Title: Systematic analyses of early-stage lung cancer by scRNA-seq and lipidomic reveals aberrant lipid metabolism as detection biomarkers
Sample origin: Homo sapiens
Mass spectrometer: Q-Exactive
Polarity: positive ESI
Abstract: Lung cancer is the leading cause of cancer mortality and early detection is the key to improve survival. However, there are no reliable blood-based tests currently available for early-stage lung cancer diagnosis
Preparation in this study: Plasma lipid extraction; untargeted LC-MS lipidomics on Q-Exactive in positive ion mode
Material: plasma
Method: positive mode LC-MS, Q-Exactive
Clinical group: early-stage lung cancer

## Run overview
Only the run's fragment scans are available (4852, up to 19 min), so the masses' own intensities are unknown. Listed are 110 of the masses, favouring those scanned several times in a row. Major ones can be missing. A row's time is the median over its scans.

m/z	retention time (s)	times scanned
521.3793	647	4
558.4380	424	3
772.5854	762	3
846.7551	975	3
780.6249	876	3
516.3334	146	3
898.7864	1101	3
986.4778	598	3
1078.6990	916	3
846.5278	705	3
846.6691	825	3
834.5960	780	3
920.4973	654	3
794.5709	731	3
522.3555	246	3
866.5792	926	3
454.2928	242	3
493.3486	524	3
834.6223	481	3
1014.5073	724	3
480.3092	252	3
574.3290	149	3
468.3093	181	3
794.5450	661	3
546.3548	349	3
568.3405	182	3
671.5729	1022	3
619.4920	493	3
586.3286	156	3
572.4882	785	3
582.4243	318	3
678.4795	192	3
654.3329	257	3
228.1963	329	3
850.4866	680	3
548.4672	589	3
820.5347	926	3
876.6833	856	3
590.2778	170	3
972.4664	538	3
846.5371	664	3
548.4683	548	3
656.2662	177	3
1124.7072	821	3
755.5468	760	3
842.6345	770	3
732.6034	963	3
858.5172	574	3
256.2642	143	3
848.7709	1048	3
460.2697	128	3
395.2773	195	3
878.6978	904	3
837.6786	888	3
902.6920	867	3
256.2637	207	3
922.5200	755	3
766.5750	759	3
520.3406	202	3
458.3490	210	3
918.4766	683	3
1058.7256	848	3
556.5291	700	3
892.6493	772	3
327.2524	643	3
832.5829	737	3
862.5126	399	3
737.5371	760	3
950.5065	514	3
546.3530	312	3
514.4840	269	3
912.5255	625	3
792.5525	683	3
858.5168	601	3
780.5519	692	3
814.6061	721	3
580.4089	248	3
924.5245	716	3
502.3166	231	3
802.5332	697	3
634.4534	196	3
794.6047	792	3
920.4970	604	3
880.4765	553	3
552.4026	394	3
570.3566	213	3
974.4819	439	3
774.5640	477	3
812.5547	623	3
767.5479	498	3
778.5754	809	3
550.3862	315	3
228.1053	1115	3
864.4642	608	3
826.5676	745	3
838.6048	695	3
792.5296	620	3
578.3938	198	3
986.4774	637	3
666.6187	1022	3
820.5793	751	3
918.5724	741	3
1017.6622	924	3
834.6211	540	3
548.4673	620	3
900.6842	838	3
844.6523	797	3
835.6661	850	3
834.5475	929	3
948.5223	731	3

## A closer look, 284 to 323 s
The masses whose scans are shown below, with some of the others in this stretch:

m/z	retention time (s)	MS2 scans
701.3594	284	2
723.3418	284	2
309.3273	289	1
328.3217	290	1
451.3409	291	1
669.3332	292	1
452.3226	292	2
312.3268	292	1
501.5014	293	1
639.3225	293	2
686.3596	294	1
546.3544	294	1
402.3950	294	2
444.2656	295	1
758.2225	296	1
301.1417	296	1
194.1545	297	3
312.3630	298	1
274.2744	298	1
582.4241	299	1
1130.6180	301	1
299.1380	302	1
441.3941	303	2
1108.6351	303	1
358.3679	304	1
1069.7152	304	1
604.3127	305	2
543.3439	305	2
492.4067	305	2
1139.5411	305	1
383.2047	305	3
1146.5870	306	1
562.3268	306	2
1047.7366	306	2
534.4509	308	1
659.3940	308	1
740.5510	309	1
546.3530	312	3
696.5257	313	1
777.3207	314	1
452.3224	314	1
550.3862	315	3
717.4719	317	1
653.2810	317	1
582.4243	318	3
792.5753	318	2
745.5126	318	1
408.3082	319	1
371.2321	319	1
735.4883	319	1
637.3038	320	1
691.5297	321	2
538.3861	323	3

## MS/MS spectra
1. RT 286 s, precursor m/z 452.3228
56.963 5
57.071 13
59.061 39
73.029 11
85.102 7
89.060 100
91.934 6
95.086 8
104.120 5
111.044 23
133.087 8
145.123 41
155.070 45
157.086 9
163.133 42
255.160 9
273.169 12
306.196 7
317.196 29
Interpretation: Likely Bis[2-(2-butoxyethoxy)ethyl] hexandioate, CCCCOCCOCCOC(=O)CCCCC(=O)OCCOCCOCCCC or a close isomer (C22H42O8, [M+NH4]+). Estimated probability 0.89.
Candidates for C22H42O8 [M+NH4]+, with the chance of each: Bis[2-(2-butoxyethoxy)ethyl] hexandioate, CCCCOCCOCCOC(=O)CCCCC(=O)OCCOCCOCCCC: 35% | bis[2-[2-(2-methylpropoxy)ethoxy]ethyl] hexanedioate, CC(C)COCCOCCOC(=O)CCCCC(=O)OCCOCCOCC(C)C: 4% | bis[2-(2-butoxyethoxy)ethyl] 2-propylpropanedioate, CCCCOCCOCCOC(=O)C(CCC)C(=O)OCCOCCOCCCC: 4% | none of these: 57%
Peak formulas, by exact mass: m/z 163.133 C8H19O3+ | m/z 157.086 C8H13O3+ | m/z 155.070 C8H11O3+ | m/z 145.123 C8H17O2+ | m/z 133.087 C6H13O3+ | m/z 111.044 C6H7O2+ | m/z 95.086 C7H11+ | m/z 89.060 C4H9O2+ | m/z 85.102 C6H13+ | m/z 73.029 C3H5O2+ | m/z 57.071 C4H9+

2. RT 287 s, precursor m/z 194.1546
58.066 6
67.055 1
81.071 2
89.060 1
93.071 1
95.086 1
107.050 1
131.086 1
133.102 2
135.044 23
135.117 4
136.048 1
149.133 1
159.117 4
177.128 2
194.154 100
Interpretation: C12H20NO+; most likely C12H19NO as [M+H]+. No structure assigned.

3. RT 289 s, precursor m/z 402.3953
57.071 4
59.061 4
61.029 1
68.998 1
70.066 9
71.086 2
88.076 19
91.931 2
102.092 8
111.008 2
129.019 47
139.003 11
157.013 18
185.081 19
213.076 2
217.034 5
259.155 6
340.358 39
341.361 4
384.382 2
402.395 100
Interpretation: By mass alone: 88.076 C4H10NO+, 70.066 C4H8N+, 59.061 C2H7N2+, 57.071 C4H9+. Possible markers: 70.066 (proline immonium).

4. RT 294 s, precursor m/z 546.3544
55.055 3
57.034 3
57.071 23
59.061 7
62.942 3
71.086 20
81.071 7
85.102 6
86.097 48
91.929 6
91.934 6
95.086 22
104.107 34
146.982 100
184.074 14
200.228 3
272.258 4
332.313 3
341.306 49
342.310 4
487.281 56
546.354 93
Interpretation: C26H54NNaO7P+; most likely C26H54NO7P as [M+Na]+. No structure assigned. Estimated probability 0.98. Likely class: Glycerophospholipids.
Peak formulas, by exact mass: m/z 546.354 C26H54NNaO7P+ (precursor) | m/z 487.281 C23H45NaO7P+ | m/z 341.306 C21H41O3+ | m/z 146.982 C2H5NaO4P+ | m/z 104.107 C5H14NO+ | m/z 95.086 C7H11+ | m/z 86.097 C5H12N+ | m/z 85.102 C6H13+ | m/z 81.071 C6H9+ | m/z 71.086 C5H11+ | m/z 57.071 C4H9+

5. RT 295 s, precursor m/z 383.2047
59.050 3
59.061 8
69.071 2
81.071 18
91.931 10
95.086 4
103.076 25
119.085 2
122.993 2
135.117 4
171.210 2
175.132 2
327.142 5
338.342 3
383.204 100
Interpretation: [M+Na]+ of C18H32O7, probably Tributyl citrate, CCCCOC(=O)CC(O)(CC(=O)OCCCC)C(=O)OCCCC. This ion alone may not settle the call. Estimated probability 0.76.
Peak formulas, by exact mass: m/z 383.204 C18H32NaO7+ (precursor) | m/z 327.142 C14H24NaO7+ | m/z 135.117 C10H15+ | m/z 119.085 C9H11+ | m/z 103.076 C5H11O2+ from *C(=O)OCCCC | m/z 95.086 C7H11+ | m/z 81.071 C6H9+ | m/z 69.071 C5H9+ | m/z 59.050 C3H7O+

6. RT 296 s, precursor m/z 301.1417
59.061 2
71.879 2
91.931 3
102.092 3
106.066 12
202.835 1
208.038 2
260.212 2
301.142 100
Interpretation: By mass alone: 106.066 C7H8N+, 59.061 C2H7N2+.

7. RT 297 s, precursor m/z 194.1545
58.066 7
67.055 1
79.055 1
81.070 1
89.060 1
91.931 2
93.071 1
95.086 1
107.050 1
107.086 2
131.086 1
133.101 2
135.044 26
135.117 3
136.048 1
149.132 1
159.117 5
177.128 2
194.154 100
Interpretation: C12H20NO+; most likely C12H19NO as [M+H]+. No structure assigned.

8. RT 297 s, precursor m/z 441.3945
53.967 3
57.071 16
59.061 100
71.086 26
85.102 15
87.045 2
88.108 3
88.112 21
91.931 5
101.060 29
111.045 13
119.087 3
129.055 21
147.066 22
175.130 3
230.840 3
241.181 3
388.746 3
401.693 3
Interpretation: C27H53O4+; most likely C27H52O4 as [M+H]+. No structure assigned. Estimated probability 0.89.
Candidates for C27H52O4 [M+H]+, with the chance of each: CCCCCCCCCCCCCOC(=O)CCCCC(=O)OCCCCCCCC (in silico): 14% | none of these: 86%
Peak formulas, by exact mass: m/z 147.066 C6H11O4+ | m/z 129.055 C6H9O3+ | m/z 111.045 C6H7O2+ | m/z 101.060 C5H9O2+ | m/z 85.102 C6H13+ | m/z 71.086 C5H11+ | m/z 57.071 C4H9+

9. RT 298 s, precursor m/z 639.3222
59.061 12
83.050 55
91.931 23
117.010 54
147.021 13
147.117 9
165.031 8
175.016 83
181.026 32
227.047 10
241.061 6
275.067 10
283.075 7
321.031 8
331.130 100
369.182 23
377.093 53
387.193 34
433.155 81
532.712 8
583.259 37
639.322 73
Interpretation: By mass alone: 59.061 C2H7N2+.

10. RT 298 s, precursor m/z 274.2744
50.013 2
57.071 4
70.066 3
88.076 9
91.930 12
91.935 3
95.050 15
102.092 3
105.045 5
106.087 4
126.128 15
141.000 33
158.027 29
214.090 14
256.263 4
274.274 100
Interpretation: The ion is C16H36NO2+.

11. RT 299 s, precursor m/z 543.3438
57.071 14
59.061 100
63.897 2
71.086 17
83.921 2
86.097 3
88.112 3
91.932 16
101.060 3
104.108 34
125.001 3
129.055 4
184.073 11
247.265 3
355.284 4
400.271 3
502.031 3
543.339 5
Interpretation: Ion formula probably C27H53NaO7P+. This ion alone may not settle the call. Some main peaks are unassigned, so the spectrum may be mixed.

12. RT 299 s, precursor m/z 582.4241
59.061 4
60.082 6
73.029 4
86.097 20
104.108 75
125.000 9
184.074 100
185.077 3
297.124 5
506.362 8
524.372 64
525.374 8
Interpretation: By mass alone: 104.108 C5H14NO+, 86.097 C5H12N+, 60.082 C3H10N+. Possible markers: 104.108 (choline).

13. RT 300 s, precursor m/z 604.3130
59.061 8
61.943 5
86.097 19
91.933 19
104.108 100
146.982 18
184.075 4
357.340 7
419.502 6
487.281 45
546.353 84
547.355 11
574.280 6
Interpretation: By mass alone: 104.108 C5H14NO+, 86.097 C5H12N+, 59.061 C2H7N2+. Possible markers: 104.108 (choline).

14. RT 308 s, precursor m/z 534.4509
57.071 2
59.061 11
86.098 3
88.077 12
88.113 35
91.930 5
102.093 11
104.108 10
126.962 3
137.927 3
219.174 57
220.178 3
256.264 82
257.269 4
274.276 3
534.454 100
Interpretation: Ion formula probably C33H60NO4+. Estimated probability 0.52.
Candidates for C33H59NO4 [M+H]+, with the chance of each: CCCCCCCCCCCCN(CCO)CCOC(=O)CCc1cc(C(C)(C)C)c(O)c(C(C)(C)C)c1 (in silico): 13% | none of these: 87%
Peak formulas, by exact mass: m/z 534.454 C33H60NO4+ (precursor) | m/z 256.264 C16H34NO+ | m/z 219.174 C15H23O+ | m/z 104.108 C5H14NO+ | m/z 102.093 C5H12NO+ | m/z 88.113 C5H14N+ | m/z 88.077 C4H10NO+

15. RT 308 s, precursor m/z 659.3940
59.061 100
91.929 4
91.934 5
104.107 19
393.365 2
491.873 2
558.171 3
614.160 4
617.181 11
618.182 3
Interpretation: By mass alone: 104.107 C5H14NO+, 59.061 C2H7N2+. Possible markers: 104.107 (choline).

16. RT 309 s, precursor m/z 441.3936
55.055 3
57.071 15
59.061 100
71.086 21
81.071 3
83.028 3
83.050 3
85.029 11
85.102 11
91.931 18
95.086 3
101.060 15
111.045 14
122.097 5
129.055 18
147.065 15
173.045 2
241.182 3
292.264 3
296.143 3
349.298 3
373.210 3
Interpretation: C27H53O4+; most likely C27H52O4 as [M+H]+. No structure assigned. Estimated probability 0.87.
Candidates for C27H52O4 [M+H]+, with the chance of each: CCCCCCCCCCCCCOC(=O)CCCCC(=O)OCCCCCCCC (in silico): 14% | none of these: 86%
Peak formulas, by exact mass: m/z 147.065 C6H11O4+ | m/z 129.055 C6H9O3+ | m/z 111.045 C6H7O2+ | m/z 101.060 C5H9O2+ | m/z 85.102 C6H13+ | m/z 85.029 C4H5O2+ | m/z 71.086 C5H11+ | m/z 57.071 C4H9+

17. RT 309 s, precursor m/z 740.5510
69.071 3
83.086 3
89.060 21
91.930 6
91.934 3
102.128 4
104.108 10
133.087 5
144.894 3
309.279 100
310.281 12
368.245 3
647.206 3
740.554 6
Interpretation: C38H78NO12+; most likely C38H74O12 as [M+NH4]+. No structure assigned. Estimated probability 0.75.
Candidates for C38H74O12 [M+NH4]+, with the chance of each: CCCCCCCCC=CCCCCCCCC(=O)OCCOCCOCCOCCOCCOCCOCCOCCOCCOCCO (in silico): 22% | none of these: 78%
Peak formulas, by exact mass: m/z 740.554 C38H78NO12+ (precursor) | m/z 309.279 C20H37O2+ | m/z 133.087 C6H13O3+ | m/z 89.060 C4H9O2+

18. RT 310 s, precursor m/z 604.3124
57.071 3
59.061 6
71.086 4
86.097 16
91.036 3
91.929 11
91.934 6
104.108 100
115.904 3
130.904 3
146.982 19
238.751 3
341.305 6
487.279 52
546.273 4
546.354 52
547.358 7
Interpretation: By mass alone: 104.108 C5H14NO+, 86.097 C5H12N+, 59.061 C2H7N2+. Possible markers: 104.108 (choline), 86.097 (leucine or isoleucine immonium).

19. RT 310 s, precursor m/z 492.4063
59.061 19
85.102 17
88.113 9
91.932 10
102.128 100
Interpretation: Ion formula probably C30H54NO4+. Estimated probability 0.65.
Peak formulas, by exact mass: m/z 102.128 C6H16N+ | m/z 88.113 C5H14N+ | m/z 85.102 C6H13+

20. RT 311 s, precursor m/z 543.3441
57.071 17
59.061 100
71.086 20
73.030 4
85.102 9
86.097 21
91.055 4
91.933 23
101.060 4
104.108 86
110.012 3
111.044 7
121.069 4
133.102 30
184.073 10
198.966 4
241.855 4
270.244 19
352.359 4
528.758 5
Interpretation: By mass alone: 133.102 C10H13+, 104.108 C5H14NO+, 86.097 C5H12N+, 85.102 C6H13+, 71.086 C5H11+, 59.061 C2H7N2+, 57.071 C4H9+. Possible markers: 104.108 (choline). Ranked ion formulas (unconfirmed): C31H47N2O6+, score 0.21.

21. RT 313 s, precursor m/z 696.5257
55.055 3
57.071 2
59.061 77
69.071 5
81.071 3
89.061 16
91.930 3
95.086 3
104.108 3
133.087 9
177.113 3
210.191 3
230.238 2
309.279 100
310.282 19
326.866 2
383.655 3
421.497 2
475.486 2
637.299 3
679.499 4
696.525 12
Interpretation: [M+NH4]+ of C36H70O11; a weak lead is CCCCCCCCC=CCCCCCCCC(=O)OCCOCCOCCOCCOCCOCCOCCOCCOCCO or something close to it. Estimated probability 0.57. Likely class: Fatty Acyls.
Peak formulas, by exact mass: m/z 696.525 C36H74NO11+ (precursor) | m/z 679.499 C36H71O11+ | m/z 309.279 C20H37O2+ | m/z 133.087 C6H13O3+ | m/z 89.061 C4H9O2+ | m/z 69.071 C5H9+

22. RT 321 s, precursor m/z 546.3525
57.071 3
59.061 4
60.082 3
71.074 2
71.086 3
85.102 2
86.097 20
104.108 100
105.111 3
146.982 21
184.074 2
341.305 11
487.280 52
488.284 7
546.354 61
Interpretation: C26H54NNaO7P+; most likely C26H54NO7P as [M+Na]+. No structure assigned. Estimated probability 0.99. Likely class: Glycerophospholipids.
Peak formulas, by exact mass: m/z 546.354 C26H54NNaO7P+ (precursor) | m/z 487.280 C23H45NaO7P+ | m/z 341.305 C21H41O3+ | m/z 146.982 C2H5NaO4P+ | m/z 104.108 C5H14NO+ | m/z 86.097 C5H12N+

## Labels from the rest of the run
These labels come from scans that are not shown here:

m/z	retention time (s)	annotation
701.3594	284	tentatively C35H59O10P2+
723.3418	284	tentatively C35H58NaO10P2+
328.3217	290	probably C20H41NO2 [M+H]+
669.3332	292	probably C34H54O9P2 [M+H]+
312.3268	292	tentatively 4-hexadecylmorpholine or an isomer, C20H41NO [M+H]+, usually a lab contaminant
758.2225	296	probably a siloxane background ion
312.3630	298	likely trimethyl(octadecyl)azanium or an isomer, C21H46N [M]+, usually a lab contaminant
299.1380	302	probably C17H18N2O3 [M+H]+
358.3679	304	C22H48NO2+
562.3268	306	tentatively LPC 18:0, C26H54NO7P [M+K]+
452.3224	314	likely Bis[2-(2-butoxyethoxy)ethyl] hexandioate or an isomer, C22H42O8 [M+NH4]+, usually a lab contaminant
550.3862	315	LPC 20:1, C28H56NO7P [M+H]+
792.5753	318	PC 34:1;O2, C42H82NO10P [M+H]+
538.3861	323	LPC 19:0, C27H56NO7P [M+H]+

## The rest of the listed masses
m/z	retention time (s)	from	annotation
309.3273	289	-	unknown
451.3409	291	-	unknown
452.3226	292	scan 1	likely Bis[2-(2-butoxyethoxy)ethyl] hexandioate or an isomer, C22H42O8 [M+NH4]+, usually a lab contaminant
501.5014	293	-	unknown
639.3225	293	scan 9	unknown
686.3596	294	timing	probably [M+NH4]+ of the molecule that gives 669.3332 (C34H54O9P2)
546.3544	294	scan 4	probably C26H54NO7P [M+Na]+
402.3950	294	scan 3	unknown
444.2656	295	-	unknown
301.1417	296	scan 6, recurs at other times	unknown (perhaps background, or a peak's tail)
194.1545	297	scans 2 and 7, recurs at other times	probably C12H19NO [M+H]+ (perhaps background, or a peak's tail)
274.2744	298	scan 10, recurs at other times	probably C16H36NO2+ (perhaps background, or a peak's tail)
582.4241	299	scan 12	unknown
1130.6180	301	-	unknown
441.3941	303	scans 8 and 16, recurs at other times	probably C27H52O4 [M+H]+ (perhaps background, or a peak's tail)
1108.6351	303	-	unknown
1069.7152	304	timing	probably [2M+Na]+ of the molecule that gives 562.3268 (tentatively LPC 18:0)
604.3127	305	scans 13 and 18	unknown
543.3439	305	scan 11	tentatively C27H53NaO7P+ (the spectrum may be mixed)
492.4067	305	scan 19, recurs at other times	tentatively C30H54NO4+ (perhaps background, or a peak's tail)
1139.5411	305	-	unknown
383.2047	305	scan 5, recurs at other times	likely Tributyl citrate, C18H32O7 [M+Na]+, usually a lab contaminant (perhaps background, or a peak's tail)
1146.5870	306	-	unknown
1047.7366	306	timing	probably [2M+H]+ of the molecule that gives 562.3268 (tentatively LPC 18:0)
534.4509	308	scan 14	tentatively C33H60NO4+
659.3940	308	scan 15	unknown
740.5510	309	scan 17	probably C38H74O12 [M+NH4]+
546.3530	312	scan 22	probably C26H54NO7P [M+Na]+
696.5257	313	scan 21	tentatively CCCCCCCCC=CCCCCCCCC(=O)OCCOCCOCCOCCOCCOCCOCCOCCOCCO or an isomer, C36H70O11 [M+NH4]+, usually a lab contaminant
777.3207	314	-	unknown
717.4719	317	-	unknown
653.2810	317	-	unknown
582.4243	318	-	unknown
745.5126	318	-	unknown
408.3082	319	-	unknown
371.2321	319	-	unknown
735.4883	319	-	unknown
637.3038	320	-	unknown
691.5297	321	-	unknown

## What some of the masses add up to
- At 292 s, 2 masses probably come from one molecule, C34H54O9P2: 669.3332 [M+H]+ and 686.3596 [M+NH4]+.
- At 306 s, 3 masses probably come from one molecule, tentatively LPC 18:0 (C26H54NO7P): 562.3268 [M+K]+, 1047.7366 [2M+H]+ and 1069.7152 [2M+Na]+.